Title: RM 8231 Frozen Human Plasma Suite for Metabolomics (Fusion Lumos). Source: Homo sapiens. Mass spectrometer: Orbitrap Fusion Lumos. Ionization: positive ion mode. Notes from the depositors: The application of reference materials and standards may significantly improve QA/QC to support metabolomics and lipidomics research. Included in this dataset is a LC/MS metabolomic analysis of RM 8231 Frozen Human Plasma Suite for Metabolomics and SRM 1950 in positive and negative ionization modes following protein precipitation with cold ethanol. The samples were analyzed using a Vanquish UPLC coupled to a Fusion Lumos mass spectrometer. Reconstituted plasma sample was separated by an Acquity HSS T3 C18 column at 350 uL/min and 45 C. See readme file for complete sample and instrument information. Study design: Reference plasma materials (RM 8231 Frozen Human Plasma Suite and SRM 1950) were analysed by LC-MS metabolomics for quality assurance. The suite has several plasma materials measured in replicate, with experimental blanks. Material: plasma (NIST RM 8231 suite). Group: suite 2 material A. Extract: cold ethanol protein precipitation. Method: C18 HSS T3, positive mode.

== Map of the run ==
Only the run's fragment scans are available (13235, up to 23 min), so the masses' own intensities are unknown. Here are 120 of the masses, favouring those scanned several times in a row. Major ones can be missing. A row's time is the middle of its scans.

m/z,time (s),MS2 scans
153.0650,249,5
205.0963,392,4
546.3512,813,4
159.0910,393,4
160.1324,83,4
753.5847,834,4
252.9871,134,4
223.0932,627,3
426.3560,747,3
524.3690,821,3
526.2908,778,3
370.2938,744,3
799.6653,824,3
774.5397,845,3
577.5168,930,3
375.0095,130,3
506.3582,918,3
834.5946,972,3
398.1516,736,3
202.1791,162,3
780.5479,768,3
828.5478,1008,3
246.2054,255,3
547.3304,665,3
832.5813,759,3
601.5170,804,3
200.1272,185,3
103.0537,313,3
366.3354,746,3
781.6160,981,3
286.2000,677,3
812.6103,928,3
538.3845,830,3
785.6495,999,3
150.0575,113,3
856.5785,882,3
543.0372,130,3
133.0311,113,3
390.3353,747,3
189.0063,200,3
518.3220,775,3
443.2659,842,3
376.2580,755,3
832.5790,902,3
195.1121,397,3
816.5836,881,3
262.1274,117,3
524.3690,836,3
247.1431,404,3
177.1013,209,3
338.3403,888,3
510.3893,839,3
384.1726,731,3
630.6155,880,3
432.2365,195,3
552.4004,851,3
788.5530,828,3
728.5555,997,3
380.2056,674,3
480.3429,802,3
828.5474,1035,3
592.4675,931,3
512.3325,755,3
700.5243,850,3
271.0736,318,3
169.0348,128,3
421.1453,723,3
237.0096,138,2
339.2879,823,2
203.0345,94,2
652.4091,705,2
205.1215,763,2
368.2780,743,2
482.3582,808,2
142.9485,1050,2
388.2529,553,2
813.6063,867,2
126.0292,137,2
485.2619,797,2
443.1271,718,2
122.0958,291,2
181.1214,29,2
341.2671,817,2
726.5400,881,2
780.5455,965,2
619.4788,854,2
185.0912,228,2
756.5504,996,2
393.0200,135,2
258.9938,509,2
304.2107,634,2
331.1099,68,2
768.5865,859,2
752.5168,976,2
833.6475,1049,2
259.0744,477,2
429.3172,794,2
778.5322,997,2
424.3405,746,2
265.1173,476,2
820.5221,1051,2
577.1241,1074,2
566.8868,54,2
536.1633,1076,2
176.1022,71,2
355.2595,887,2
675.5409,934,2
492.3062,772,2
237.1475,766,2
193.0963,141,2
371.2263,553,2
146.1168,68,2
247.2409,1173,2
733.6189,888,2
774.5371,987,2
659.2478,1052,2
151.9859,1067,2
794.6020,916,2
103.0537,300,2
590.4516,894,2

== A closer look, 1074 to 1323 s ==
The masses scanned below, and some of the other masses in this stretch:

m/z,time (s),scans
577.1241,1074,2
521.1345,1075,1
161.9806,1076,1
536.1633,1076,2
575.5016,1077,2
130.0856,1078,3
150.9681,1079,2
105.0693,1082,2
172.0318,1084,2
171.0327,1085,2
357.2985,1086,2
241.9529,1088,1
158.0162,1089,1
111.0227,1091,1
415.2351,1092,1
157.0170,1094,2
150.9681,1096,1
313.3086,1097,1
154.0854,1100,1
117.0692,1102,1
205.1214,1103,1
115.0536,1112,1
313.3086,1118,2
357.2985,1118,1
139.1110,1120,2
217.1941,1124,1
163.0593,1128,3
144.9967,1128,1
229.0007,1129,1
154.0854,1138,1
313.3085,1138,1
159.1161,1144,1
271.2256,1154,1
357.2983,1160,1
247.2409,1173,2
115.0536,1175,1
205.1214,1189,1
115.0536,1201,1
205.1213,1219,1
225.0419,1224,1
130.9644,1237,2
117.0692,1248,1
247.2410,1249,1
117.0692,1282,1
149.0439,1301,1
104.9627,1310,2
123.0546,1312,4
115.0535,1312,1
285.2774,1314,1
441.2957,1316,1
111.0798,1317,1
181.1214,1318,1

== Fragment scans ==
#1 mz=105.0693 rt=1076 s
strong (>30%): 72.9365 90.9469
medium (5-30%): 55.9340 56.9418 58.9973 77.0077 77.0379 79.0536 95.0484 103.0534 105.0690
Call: Tentative composition C8H9+. Much of the strong signal is not assigned to this ion.

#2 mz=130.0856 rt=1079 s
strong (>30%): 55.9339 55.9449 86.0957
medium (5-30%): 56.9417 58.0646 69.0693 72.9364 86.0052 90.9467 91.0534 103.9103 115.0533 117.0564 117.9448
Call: C6H12NO2+; most likely C6H11NO2 as [M+H]+. No structure assigned. Much of the strong signal is not assigned to this ion.

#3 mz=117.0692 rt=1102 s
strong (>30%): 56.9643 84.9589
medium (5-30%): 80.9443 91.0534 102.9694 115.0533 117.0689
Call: Ion formula C9H9+; adduct and structure open. Possibly formed in the source. Much of the strong signal is not assigned to this ion.

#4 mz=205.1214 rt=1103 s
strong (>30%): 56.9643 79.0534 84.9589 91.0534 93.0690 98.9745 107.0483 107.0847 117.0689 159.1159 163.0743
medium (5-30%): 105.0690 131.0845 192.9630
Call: Ion formula C13H17O2+; adduct and structure open.
Fragment ions: m/z 163.0743 C10H11O2+ (loss of C3H6); m/z 159.1159 C12H15+ (loss of CH2O2); m/z 131.0845 C10H11+ (loss of C3H6O2); m/z 117.0689 C9H9+ (loss of C4H8O2); m/z 107.0847 C8H11+ (loss of C5H6O2); m/z 107.0483 C7H7O+ (loss of C6H10O); m/z 105.0690 C8H9+; m/z 93.0690 C7H9+; m/z 91.0534 C7H7+; m/z 79.0534 C6H7+

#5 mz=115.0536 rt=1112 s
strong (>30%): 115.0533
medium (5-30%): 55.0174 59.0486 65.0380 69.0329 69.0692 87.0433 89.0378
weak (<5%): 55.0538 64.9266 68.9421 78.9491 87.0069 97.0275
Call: Tentative composition C9H7+. This spectrum alone may not be enough to confirm it.

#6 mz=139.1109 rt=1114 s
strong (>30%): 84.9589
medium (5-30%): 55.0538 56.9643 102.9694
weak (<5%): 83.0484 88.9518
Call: Tentative composition C9H15O+. This spectrum alone may not be enough to confirm it. Much of the strong signal is not assigned to this ion.

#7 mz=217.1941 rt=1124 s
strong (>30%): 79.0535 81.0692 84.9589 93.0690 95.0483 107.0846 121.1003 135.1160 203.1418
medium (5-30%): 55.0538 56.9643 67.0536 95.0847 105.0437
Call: Tentative composition C16H25+. This spectrum alone may not be enough to confirm it.
Fragment ions: m/z 135.1160 C10H15+ (loss of C6H10); m/z 121.1003 C9H13+ (loss of C7H12); m/z 107.0846 C8H11+; m/z 95.0847 C7H11+; m/z 93.0690 C7H9+; m/z 81.0692 C6H9+; m/z 79.0535 C6H7+; m/z 67.0536 C5H7+; m/z 55.0538 C4H7+

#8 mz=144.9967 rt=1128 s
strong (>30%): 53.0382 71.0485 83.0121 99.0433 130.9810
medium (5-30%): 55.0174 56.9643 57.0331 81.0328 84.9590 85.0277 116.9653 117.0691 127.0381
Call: Likely inorganic or metal-containing ion. This scan alone may not settle the call.

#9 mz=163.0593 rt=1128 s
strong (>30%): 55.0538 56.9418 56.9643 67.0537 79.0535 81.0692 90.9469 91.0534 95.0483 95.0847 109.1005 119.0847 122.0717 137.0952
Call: Tentative composition C6H11O5+. Much of the strong signal is not assigned to this ion.

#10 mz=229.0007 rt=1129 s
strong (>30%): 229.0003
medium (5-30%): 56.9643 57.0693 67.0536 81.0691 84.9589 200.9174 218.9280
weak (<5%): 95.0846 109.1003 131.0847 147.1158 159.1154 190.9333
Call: Likely inorganic or metal-containing ion. This scan alone may not settle the call.

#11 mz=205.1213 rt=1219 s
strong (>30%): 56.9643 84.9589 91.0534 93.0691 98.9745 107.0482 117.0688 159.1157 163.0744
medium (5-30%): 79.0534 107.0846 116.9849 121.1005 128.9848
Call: Ion formula C13H17O2+; adduct and structure open.
Fragment ions: m/z 163.0744 C10H11O2+ (loss of C3H6); m/z 159.1157 C12H15+ (loss of CH2O2); m/z 121.1005 C9H13+ (loss of C4H4O2); m/z 117.0688 C9H9+ (loss of C4H8O2); m/z 107.0846 C8H11+ (loss of C5H6O2); m/z 107.0482 C7H7O+ (loss of C6H10O); m/z 93.0691 C7H9+; m/z 91.0534 C7H7+; m/z 79.0534 C6H7+

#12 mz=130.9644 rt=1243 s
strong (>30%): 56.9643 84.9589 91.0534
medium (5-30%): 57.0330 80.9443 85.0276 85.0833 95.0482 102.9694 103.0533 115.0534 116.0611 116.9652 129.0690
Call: Neutral losses: CH2O2 to 84.9589, C2H2O3 to 56.9643. No confident formula. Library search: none.

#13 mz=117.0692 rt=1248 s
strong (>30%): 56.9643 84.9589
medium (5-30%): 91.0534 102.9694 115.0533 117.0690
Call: Tentative composition C9H9+. This spectrum alone may not be enough to confirm it. Much of the strong signal is not assigned to this ion.

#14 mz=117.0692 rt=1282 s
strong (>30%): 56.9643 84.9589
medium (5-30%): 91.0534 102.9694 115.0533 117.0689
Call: Ion formula C9H9+; adduct and structure open. Possibly formed in the source. Much of the strong signal is not assigned to this ion.

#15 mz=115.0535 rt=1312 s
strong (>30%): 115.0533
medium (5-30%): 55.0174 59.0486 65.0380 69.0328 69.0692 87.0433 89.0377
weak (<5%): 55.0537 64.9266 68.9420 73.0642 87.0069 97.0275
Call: Low-mass fragments fit 89.0377 C7H5+. No confident formula. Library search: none.

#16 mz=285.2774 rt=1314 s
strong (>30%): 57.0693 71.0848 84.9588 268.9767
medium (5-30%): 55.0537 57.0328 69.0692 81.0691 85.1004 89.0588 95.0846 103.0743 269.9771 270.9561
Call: Ion formula C18H37O2+; adduct and structure open. Class: Fatty Acyls.
Fragment ions: m/z 103.0743 C5H11O2+; m/z 95.0846 C7H11+; m/z 85.1004 C6H13+; m/z 81.0691 C6H9+; m/z 71.0848 C5H11+; m/z 69.0692 C5H9+; m/z 57.0693 C4H9+; m/z 57.0328 C3H5O+; m/z 55.0537 C4H7+

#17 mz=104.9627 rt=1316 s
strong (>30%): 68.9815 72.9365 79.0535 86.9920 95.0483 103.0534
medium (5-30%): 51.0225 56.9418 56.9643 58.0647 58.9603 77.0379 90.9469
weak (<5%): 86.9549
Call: Neutral losses: CH4O to 72.9365. No confident formula. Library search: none.

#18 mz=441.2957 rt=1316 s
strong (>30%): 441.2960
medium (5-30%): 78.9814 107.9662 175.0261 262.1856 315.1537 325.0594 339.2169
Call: Tentative composition C26H42NaO4+.

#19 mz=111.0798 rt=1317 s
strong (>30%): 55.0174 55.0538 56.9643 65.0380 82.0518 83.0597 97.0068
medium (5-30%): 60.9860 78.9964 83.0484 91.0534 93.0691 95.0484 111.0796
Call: C7H11O+; most likely C7H10O as [M+H]+. No structure assigned.

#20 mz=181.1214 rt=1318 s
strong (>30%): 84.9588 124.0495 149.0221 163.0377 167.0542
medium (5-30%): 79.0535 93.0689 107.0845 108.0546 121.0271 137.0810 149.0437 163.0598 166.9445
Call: Tentative composition C11H17O2+. This spectrum alone may not be enough to confirm it. Much of the strong signal is not assigned to this ion.

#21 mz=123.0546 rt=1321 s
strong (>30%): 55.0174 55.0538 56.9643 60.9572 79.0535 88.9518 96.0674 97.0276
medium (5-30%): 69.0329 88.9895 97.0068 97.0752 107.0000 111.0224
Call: Ion formula C6H7N2O+; adduct and structure open. This scan alone may not settle the call. Much of the strong signal is not assigned to this ion.

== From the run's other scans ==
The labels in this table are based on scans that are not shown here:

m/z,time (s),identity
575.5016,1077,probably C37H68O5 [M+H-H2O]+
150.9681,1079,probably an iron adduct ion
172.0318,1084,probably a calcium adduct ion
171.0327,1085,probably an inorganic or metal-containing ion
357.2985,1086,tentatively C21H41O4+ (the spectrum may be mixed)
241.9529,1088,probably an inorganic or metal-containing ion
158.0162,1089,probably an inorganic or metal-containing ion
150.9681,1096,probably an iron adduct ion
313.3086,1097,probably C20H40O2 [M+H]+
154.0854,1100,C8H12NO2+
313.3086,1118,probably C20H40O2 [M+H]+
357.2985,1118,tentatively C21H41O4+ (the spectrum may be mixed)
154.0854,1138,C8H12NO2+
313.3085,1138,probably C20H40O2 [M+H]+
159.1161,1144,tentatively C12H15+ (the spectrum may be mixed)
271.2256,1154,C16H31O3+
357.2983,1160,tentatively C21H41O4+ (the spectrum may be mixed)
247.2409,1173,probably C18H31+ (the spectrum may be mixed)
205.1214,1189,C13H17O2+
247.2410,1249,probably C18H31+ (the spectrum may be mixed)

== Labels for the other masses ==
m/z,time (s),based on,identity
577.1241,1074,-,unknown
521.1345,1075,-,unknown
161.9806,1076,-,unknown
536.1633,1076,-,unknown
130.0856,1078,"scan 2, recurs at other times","probably C6H11NO2 [M+H]+ (the spectrum may be mixed) (perhaps background, or a peak's tail)"
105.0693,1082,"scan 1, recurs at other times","tentatively C8H9+ (the spectrum may be mixed) (perhaps background, or a peak's tail)"
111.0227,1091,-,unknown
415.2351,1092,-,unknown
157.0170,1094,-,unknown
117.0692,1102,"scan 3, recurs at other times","probably C9H9+ (the spectrum may be mixed) (perhaps background, or a peak's tail)"
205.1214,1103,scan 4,C13H17O2+
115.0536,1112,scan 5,tentatively C9H7+
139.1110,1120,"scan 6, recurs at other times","tentatively C9H15O+ (the spectrum may be mixed) (perhaps background, or a peak's tail)"
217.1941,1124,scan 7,tentatively C16H25+
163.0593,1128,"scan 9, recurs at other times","tentatively C6H11O5+ (the spectrum may be mixed) (perhaps background, or a peak's tail)"
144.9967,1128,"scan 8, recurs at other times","probably an inorganic or metal-containing ion (perhaps background, or a peak's tail)"
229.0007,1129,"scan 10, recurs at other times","probably an inorganic or metal-containing ion (perhaps background, or a peak's tail)"
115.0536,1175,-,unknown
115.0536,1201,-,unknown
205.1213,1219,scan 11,C13H17O2+
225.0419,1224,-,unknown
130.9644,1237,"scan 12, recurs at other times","unknown (perhaps background, or a peak's tail)"
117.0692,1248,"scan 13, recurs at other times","tentatively C9H9+ (the spectrum may be mixed) (perhaps background, or a peak's tail)"
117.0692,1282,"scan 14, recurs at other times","probably C9H9+ (the spectrum may be mixed) (perhaps background, or a peak's tail)"
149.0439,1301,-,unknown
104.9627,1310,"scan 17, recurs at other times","unknown (perhaps background, or a peak's tail)"
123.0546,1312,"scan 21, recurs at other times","probably C6H7N2O+ (the spectrum may be mixed) (perhaps background, or a peak's tail)"
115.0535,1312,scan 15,unknown
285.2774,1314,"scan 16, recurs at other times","C18H37O2+ (perhaps background, or a peak's tail)"
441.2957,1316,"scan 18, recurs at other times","tentatively C26H42NaO4+ (perhaps background, or a peak's tail)"
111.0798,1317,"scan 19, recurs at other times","probably C7H10O [M+H]+ (perhaps background, or a peak's tail)"
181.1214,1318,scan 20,tentatively C11H17O2+ (the spectrum may be mixed)